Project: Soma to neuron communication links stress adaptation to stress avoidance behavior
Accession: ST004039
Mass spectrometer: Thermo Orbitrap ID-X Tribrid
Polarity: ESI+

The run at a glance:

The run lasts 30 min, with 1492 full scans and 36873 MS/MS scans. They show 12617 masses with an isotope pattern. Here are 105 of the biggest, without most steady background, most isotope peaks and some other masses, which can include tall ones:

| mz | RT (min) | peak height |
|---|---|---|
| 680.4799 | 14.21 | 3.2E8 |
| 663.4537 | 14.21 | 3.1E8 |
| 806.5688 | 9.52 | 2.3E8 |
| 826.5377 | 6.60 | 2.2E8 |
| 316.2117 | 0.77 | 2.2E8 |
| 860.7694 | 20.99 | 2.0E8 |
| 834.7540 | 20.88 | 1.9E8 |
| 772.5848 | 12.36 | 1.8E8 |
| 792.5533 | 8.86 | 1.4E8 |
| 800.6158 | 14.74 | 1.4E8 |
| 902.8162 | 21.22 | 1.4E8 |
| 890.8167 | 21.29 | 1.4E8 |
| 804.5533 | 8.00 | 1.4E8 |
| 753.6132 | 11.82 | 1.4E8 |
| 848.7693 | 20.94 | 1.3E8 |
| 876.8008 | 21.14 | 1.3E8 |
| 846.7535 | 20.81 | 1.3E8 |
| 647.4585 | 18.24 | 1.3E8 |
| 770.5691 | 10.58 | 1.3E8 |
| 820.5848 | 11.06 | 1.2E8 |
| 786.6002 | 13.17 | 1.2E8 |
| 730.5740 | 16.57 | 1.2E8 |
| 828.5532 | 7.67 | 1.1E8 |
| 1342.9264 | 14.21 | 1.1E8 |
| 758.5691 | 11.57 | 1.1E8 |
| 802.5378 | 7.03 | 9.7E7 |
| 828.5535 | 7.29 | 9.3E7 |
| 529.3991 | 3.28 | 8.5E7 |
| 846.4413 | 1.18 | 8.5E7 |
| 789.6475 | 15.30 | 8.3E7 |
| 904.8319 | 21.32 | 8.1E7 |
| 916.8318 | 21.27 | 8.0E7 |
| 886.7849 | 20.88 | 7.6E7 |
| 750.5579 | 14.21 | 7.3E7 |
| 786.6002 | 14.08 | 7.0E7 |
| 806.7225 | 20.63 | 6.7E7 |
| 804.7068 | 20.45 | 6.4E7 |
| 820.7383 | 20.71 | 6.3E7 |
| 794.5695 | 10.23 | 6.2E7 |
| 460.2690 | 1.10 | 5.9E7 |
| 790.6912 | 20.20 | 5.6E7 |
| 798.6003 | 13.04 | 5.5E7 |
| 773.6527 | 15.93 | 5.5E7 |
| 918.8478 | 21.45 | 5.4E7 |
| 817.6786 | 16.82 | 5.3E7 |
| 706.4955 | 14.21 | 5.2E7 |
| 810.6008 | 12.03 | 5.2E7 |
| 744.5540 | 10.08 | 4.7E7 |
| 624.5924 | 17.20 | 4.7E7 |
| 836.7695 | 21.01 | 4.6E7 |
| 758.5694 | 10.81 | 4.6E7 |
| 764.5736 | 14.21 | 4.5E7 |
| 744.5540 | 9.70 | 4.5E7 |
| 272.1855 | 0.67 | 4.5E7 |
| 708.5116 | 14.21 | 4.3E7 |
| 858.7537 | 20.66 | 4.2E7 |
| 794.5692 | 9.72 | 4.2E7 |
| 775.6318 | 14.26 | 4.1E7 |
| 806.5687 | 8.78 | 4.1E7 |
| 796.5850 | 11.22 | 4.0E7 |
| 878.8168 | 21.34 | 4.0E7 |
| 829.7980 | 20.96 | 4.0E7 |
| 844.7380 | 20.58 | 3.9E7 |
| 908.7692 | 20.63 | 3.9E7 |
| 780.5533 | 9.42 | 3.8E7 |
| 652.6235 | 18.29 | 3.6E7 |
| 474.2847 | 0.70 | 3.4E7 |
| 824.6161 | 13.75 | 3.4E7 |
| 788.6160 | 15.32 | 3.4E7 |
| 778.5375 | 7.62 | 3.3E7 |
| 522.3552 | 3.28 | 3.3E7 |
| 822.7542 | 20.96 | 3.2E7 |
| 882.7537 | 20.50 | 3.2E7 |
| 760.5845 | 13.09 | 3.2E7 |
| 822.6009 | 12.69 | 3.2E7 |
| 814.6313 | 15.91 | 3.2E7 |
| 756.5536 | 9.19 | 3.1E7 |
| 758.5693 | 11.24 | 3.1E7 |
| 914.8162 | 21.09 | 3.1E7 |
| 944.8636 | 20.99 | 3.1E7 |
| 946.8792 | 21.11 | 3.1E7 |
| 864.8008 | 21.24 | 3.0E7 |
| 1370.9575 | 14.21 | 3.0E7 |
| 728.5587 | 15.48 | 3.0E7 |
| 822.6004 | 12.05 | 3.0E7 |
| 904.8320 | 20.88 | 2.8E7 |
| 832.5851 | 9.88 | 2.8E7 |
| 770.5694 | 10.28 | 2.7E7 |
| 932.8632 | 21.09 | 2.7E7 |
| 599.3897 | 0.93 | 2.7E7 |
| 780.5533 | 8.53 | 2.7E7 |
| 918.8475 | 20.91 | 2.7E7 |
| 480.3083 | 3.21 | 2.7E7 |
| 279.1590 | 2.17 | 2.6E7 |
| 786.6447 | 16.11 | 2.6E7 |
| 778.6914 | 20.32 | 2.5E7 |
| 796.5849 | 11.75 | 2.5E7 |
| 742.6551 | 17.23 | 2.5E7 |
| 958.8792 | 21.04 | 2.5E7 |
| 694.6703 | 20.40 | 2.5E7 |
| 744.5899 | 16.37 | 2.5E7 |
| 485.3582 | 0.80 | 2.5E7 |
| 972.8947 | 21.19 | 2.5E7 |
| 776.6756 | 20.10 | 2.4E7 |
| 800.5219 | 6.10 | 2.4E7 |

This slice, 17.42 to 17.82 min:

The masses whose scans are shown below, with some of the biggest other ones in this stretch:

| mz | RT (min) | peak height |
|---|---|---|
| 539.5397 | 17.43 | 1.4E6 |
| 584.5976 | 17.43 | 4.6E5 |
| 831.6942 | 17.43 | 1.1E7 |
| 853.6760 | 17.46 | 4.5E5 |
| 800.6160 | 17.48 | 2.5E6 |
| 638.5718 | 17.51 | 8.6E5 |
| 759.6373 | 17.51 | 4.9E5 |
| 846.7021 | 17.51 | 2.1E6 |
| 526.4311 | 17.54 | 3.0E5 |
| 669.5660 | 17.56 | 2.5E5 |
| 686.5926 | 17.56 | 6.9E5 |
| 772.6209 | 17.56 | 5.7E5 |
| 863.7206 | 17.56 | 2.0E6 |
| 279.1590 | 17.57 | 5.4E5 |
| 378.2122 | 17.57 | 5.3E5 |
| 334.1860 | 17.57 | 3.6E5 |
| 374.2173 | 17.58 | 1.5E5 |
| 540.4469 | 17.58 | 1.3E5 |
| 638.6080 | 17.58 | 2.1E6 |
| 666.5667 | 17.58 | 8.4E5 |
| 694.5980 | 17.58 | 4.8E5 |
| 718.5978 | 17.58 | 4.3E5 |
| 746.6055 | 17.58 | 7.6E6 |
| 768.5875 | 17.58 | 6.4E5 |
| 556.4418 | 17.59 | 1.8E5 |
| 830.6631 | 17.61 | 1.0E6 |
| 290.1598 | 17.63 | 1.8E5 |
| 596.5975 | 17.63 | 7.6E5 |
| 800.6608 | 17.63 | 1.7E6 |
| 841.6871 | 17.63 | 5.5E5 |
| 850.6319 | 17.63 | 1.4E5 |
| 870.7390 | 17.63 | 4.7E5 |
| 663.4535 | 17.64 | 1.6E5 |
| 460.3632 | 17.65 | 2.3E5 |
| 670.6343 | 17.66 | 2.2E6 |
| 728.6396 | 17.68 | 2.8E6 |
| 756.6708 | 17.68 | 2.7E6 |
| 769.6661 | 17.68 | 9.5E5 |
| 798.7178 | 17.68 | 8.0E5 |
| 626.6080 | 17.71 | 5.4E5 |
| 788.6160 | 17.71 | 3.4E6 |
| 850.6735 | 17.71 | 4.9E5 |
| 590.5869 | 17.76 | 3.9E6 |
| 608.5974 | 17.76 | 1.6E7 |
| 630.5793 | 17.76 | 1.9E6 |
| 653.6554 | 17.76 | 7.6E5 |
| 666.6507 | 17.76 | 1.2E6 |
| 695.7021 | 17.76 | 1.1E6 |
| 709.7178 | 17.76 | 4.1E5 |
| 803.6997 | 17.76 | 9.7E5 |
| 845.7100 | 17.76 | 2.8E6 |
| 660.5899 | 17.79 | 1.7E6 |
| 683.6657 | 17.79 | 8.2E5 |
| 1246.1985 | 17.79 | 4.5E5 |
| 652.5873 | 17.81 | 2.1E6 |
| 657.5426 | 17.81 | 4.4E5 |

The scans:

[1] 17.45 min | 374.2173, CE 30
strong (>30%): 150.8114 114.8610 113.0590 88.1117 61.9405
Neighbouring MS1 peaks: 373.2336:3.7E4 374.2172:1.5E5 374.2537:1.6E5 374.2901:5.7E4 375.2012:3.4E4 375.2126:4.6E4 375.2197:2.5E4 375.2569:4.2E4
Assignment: Best ion formula, uncertain: C18H32NO7+. (p = 0.51) The spectrum may be mixed.
Annotated peaks:
m/z 88.1117 C5H14N+
m/z 113.0590 C6H9O2+

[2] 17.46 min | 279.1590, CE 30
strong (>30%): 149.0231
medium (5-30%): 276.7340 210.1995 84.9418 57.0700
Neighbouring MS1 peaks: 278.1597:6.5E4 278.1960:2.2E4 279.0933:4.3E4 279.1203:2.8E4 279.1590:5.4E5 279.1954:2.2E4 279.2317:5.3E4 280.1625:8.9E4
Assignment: [M+H]+ of C16H22O4; a weak lead is Diisobutyl phthalate, CC(C)COC(=O)c1ccccc1C(=O)OCC(C)C or something close to it. (p = 0.53). Class: Benzene and substituted derivatives.
Annotated peaks:
m/z 57.0700 C4H9+
m/z 149.0231 C8H5O3+

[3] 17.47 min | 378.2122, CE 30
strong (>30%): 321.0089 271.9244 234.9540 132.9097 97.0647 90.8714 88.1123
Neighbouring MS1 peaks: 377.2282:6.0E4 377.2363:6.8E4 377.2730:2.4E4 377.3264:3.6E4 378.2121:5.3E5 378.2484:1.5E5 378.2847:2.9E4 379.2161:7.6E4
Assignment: Best ion formula, uncertain: C17H32NO8+. A better scan would help confirm this. Much of the strong signal is not assigned to this ion.

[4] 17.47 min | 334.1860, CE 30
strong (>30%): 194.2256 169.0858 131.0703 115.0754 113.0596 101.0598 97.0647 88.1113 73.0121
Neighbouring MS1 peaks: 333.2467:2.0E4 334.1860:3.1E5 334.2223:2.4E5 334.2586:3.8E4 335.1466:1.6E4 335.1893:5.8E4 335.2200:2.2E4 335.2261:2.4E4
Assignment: Ion formula C15H28NO7+; adduct and structure open. (p = 0.97).
Annotated peaks:
m/z 97.0647 C6H9O+
m/z 101.0598 C5H9O2+
m/z 113.0596 C6H9O2+
m/z 115.0754 C6H11O2+
m/z 131.0703 C6H11O3+
m/z 169.0858 C9H13O3+

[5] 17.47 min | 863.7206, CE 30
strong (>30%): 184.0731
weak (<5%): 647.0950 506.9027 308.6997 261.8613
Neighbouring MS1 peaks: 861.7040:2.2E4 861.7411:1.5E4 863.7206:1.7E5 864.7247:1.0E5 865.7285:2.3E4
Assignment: Ion C48H100N2O8P+, likely [M+NH4]+ of C48H96NO8P; structure open. (p = 0.82).
Annotated peaks:
m/z 184.0731 C5H15NO4P+

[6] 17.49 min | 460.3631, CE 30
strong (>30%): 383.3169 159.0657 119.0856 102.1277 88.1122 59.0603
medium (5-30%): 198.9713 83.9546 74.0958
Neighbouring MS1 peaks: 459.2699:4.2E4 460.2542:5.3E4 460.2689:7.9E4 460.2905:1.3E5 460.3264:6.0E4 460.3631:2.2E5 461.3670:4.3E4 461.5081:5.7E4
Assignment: Ion formula C25H50NO6+; adduct and structure open. (p = 0.97).
Annotated peaks:
m/z 119.0856 C9H11+
m/z 159.0657 C7H11O4+

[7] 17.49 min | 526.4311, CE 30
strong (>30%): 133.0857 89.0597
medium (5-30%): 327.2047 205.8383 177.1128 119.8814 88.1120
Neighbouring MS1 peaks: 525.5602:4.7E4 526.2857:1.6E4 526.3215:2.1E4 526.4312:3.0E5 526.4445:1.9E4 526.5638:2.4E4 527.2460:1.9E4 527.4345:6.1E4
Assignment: Ion C27H60NO8+, likely [M+NH4]+ of C27H56O8; structure open. (p = 0.97).
Structure candidates for C27H56O8 [M+NH4]+, most likely first:
CCCCCCCCCCCCCOCCOCCOCCOCCOCCOCCOCCO: 0.19
CCCCCCCCCCCC(C)OCCOCCOCCOCCOCCOCCOCCO (in silico): 0.10
none of these: 0.71

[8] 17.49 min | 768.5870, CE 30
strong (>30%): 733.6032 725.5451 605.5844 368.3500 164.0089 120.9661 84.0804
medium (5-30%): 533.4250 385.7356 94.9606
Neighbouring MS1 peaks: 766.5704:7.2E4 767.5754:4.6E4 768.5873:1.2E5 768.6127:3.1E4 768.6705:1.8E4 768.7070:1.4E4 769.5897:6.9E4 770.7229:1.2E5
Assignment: Ion C42H84NNaO7P+, likely [M+Na]+ of C42H84NO7P; structure open. (p = 0.81). Class: Glycerophospholipids.
Annotated peaks:
m/z 84.0804 C5H10N+
m/z 164.0089 C2H8NNaO4P+
m/z 725.5451 C40H79NaO7P+

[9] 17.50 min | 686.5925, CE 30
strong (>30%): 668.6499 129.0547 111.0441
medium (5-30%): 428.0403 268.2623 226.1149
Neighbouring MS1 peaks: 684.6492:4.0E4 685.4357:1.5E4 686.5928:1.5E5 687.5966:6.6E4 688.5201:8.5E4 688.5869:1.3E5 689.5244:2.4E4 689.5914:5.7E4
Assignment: Ion formula C40H80NO7+; adduct and structure open. A better scan would help confirm this. (p = 0.92).
Annotated peaks:
m/z 111.0441 C6H7O2+
m/z 129.0547 C6H9O3+
m/z 268.2623 C17H34NO+

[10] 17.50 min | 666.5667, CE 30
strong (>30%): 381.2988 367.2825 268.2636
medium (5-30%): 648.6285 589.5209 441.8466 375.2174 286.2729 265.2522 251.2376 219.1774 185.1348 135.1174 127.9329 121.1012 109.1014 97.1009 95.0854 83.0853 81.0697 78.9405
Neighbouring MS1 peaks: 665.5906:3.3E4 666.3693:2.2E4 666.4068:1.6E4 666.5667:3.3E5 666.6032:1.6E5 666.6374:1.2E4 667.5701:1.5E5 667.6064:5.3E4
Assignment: Ion formula C40H76NO6+; adduct and structure open. (p = 0.98).
Annotated peaks:
m/z 81.0697 C6H9+
m/z 83.0853 C6H11+
m/z 95.0854 C7H11+
m/z 97.1009 C7H13+
m/z 109.1014 C8H13+
m/z 121.1012 C9H13+
m/z 135.1174 C10H15+
m/z 265.2522 C18H33O+
m/z 268.2636 C17H34NO+
m/z 286.2729 C17H36NO2+
m/z 381.2988 C23H41O4+

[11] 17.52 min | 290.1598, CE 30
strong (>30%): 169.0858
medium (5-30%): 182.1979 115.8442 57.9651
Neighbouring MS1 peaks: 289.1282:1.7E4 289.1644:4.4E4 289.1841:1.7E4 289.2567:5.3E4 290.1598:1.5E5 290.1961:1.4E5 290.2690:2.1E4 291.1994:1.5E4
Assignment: Best ion formula, uncertain: C13H24NO6+. (p = 0.51) The spectrum may be mixed.
Structure candidates for C13H23NO6 [M+H]+, most likely first:
diethyl 2-[(2S)-4-methyl-1-nitropentan-2-yl]propanedioate, CCOC(=O)C(C(=O)OCC)C(CC(C)C)C[N+](=O)[O-]: 0.15
none of these: 0.85
Annotated peaks:
m/z 169.0858 C9H13O3+

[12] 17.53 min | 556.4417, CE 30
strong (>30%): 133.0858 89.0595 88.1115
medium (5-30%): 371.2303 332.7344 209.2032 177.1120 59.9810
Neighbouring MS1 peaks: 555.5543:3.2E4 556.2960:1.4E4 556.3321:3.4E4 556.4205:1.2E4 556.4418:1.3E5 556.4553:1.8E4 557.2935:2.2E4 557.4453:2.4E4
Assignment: Ion formula C28H62NO9+; adduct and structure open. (p = 1.00). Class: Organooxygen compounds.
Annotated peaks:
m/z 89.0595 C4H9O2+
m/z 133.0858 C6H13O3+
m/z 177.1120 C8H17O4+

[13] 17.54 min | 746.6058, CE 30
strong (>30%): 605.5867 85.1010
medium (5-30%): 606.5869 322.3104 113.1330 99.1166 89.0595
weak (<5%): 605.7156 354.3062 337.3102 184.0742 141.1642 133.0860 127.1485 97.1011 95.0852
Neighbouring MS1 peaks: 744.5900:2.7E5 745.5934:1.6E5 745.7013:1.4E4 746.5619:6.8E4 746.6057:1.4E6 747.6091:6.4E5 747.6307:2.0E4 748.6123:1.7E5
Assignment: Ion formula C42H85NO7P+; adduct and structure open. (p = 1.00). Class: Glycerophospholipids.
Annotated peaks:
m/z 85.1010 C6H13+
m/z 97.1011 C7H13+
m/z 99.1166 C7H15+
m/z 113.1330 C8H17+
m/z 322.3104 C21H40NO+
m/z 605.5867 C40H77O3+

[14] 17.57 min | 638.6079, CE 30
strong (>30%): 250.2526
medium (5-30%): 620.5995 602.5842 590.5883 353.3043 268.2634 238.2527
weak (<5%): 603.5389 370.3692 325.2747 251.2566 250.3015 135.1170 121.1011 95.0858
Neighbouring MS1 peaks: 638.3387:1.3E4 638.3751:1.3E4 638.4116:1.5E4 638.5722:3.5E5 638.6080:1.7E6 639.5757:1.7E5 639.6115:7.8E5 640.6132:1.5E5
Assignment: Ion formula C40H80NO4+; adduct and structure open. (p = 1.00).
Annotated peaks:
m/z 238.2527 C16H32N+
m/z 250.2526 C17H32N+
m/z 268.2634 C17H34NO+
m/z 353.3043 C22H41O3+

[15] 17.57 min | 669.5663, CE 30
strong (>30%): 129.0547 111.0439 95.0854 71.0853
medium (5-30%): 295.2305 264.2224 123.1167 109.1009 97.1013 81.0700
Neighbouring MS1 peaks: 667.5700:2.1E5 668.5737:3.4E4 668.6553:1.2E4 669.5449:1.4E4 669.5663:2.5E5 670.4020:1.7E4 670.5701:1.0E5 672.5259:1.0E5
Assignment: Ion C40H77O7+, likely [M+H]+ of C40H76O7; structure open. (p = 0.94).
Annotated peaks:
m/z 71.0853 C5H11+
m/z 81.0700 C6H9+
m/z 95.0854 C7H11+
m/z 97.1013 C7H13+
m/z 109.1009 C8H13+
m/z 111.0439 C6H7O2+
m/z 123.1167 C9H15+
m/z 129.0547 C6H9O3+

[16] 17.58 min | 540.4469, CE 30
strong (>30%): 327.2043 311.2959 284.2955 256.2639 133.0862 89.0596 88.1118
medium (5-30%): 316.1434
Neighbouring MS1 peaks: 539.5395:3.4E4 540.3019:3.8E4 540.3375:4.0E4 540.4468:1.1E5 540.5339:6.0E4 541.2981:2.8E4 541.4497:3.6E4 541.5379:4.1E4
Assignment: Ion formula C28H62NO8+; adduct and structure open. (p = 0.97).
Annotated peaks:
m/z 256.2639 C16H34NO+

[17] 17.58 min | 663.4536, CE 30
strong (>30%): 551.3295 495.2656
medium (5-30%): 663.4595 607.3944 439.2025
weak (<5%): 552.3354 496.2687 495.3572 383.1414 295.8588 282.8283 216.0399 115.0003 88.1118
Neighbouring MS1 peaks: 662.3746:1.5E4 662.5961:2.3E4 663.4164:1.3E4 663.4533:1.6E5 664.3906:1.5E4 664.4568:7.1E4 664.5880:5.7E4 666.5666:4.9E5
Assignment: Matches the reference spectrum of Tris(2,4-di-tert-butylphenyl)phosphate. Formula C42H63O4P, ion [M+H]+, structure CC(C)(C)c1ccc(OP(=O)(Oc2ccc(C(C)(C)C)cc2C(C)(C)C)Oc2ccc(C(C)(C)C)cc2C(C)(C)C)c(C(C)(C)C)c1.
Annotated peaks:
m/z 439.2025 C26H32O4P+
m/z 495.2656 C30H40O4P+
m/z 663.4595 precursor

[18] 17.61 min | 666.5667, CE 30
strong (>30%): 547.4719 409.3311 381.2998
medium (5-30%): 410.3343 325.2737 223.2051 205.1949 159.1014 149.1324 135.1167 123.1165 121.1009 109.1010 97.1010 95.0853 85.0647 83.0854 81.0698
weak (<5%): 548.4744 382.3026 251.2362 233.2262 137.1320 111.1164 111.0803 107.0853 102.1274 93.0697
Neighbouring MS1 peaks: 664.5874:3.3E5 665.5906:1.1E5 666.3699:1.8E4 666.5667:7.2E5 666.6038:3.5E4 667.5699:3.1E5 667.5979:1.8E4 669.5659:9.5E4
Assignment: Ion C40H76NO6+, likely [M+NH4]+ of C40H72O6; structure open. (p = 0.97).
Annotated peaks:
m/z 81.0698 C6H9+
m/z 83.0854 C6H11+
m/z 85.0647 C5H9O+
m/z 95.0853 C7H11+
m/z 97.1010 C7H13+
m/z 107.0853 C8H11+
m/z 109.1010 C8H13+
m/z 111.1164 C8H15+
m/z 121.1009 C9H13+
m/z 123.1165 C9H15+
m/z 135.1167 C10H15+
m/z 149.1324 C11H17+
m/z 159.1014 C8H15O3+
m/z 205.1949 C15H25+
m/z 223.2051 C15H27O+
m/z 233.2262 C17H29+
m/z 251.2362 C17H31O+
m/z 325.2737 C20H37O3+
m/z 381.2998 C23H41O4+
m/z 409.3311 C25H45O4+
m/z 547.4719 C35H63O4+

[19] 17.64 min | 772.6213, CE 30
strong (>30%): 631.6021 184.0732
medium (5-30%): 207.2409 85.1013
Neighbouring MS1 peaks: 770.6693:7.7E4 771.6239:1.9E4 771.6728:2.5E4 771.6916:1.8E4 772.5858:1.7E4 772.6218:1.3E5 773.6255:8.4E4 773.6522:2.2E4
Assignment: Ion formula C44H87NO7P+; adduct and structure open. (p = 0.95). Class: Glycerophospholipids.
Annotated peaks:
m/z 85.1013 C6H13+
m/z 184.0732 C5H15NO4P+
m/z 631.6021 C42H79O3+

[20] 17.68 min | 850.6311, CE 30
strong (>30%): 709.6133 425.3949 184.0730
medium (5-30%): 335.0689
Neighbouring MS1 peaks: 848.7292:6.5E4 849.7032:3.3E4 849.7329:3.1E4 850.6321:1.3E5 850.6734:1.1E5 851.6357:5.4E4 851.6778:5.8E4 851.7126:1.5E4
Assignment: Ion formula C49H89NO8P+; adduct and structure open. (p = 0.90). Class: Glycerophospholipids.
Annotated peaks:
m/z 184.0730 C5H15NO4P+
m/z 709.6133 C47H81O4+

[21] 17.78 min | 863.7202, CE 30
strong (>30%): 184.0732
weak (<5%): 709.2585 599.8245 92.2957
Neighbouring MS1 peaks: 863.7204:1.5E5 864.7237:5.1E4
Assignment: Tentatively the lipid PC 40:0 (C48H96NO8P, [M+NH4]+). (p = 0.52).
Annotated peaks:
m/z 184.0732 C5H15NO4P+

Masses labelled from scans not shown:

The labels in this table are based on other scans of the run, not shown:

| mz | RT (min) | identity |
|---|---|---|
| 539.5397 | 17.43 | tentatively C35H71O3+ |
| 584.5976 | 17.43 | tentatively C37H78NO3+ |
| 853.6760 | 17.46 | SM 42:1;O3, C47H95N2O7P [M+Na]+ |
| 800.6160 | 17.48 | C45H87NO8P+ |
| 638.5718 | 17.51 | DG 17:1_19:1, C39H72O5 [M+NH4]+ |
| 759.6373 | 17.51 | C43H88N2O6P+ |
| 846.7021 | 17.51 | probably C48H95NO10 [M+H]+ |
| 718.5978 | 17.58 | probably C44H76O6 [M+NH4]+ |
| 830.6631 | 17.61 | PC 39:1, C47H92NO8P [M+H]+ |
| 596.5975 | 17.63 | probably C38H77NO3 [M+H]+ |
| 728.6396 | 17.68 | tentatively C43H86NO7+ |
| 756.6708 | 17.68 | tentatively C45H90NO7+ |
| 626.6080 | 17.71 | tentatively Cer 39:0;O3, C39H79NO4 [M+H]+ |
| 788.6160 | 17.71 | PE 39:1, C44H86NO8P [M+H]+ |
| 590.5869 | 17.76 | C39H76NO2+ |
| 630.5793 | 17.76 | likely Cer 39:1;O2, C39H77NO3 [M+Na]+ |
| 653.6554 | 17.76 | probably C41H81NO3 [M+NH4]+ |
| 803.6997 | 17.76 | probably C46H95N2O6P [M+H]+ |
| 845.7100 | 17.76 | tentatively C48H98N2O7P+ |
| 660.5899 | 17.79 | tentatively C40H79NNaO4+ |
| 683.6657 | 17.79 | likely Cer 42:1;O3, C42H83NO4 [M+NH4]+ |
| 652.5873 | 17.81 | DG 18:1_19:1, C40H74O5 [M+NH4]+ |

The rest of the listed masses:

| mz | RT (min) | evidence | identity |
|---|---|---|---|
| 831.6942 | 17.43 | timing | probably [M+H]+ of the molecule that gives 853.6760 (SM 42:1;O3) |
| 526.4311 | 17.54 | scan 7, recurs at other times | probably C27H56O8 [M+NH4]+ (perhaps background, or a peak's tail) |
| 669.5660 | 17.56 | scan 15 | probably C40H76O7 [M+H]+ |
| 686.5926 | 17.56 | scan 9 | probably C40H80NO7+ |
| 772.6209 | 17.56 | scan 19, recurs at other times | C44H87NO7P+ (perhaps background, or a peak's tail) |
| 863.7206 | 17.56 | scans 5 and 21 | tentatively PC 40:0, C48H96NO8P [M+NH4]+ |
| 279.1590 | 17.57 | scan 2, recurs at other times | tentatively Diisobutyl phthalate or an isomer, C16H22O4 [M+H]+, usually a lab contaminant (perhaps background, or a peak's tail) |
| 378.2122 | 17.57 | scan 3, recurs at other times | tentatively C17H32NO8+ (the spectrum may be mixed) (perhaps background, or a peak's tail) |
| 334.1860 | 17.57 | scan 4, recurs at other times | C15H28NO7+ (perhaps background, or a peak's tail) |
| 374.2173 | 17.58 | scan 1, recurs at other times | tentatively C18H32NO7+ (the spectrum may be mixed) (perhaps background, or a peak's tail) |
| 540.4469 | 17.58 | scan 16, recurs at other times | C28H62NO8+ (perhaps background, or a peak's tail) |
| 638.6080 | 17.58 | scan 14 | C40H80NO4+ |
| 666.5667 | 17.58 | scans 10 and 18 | probably C40H72O6 [M+NH4]+ |
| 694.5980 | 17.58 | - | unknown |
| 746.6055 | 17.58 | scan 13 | C42H85NO7P+ |
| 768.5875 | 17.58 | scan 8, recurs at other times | probably C42H84NO7P [M+Na]+ (perhaps background, or a peak's tail) |
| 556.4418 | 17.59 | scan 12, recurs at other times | C28H62NO9+ (perhaps background, or a peak's tail) |
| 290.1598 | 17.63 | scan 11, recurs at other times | tentatively C13H24NO6+ (the spectrum may be mixed) (perhaps background, or a peak's tail) |
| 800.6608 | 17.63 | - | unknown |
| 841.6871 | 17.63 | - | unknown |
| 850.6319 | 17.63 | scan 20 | C49H89NO8P+ |
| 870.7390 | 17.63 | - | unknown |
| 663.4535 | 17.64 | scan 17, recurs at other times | putatively Tris(2,4-di-tert-butylphenyl)phosphate, C42H63O4P [M+H]+, usually a lab contaminant (perhaps background, or a peak's tail) |
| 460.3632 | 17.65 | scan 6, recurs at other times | C25H50NO6+ (perhaps background, or a peak's tail) |
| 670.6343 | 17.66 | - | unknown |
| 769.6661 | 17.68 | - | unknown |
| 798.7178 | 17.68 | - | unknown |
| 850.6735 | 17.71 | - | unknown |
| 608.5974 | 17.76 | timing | probably [M+H]+ of the molecule that gives 630.5793 (likely Cer 39:1;O2) |
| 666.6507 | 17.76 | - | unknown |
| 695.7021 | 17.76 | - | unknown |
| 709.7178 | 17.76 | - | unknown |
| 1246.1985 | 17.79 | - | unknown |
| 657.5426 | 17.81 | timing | probably [M+Na]+ of the molecule that gives 652.5873 (DG 18:1_19:1) |

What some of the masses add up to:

- At 17.46 min, 2 masses probably come from one molecule, SM 42:1;O3 (C47H95N2O7P): 853.6760 [M+Na]+ and 831.6942 [M+H]+.
- At 17.76 min, 2 masses probably come from one molecule, likely Cer 39:1;O2 (C39H77NO3): 630.5793 [M+Na]+ and 608.5974 [M+H]+.
- At 17.81 min, 2 masses probably come from one molecule, DG 18:1_19:1 (C40H74O5): 652.5873 [M+NH4]+ and 657.5426 [M+Na]+.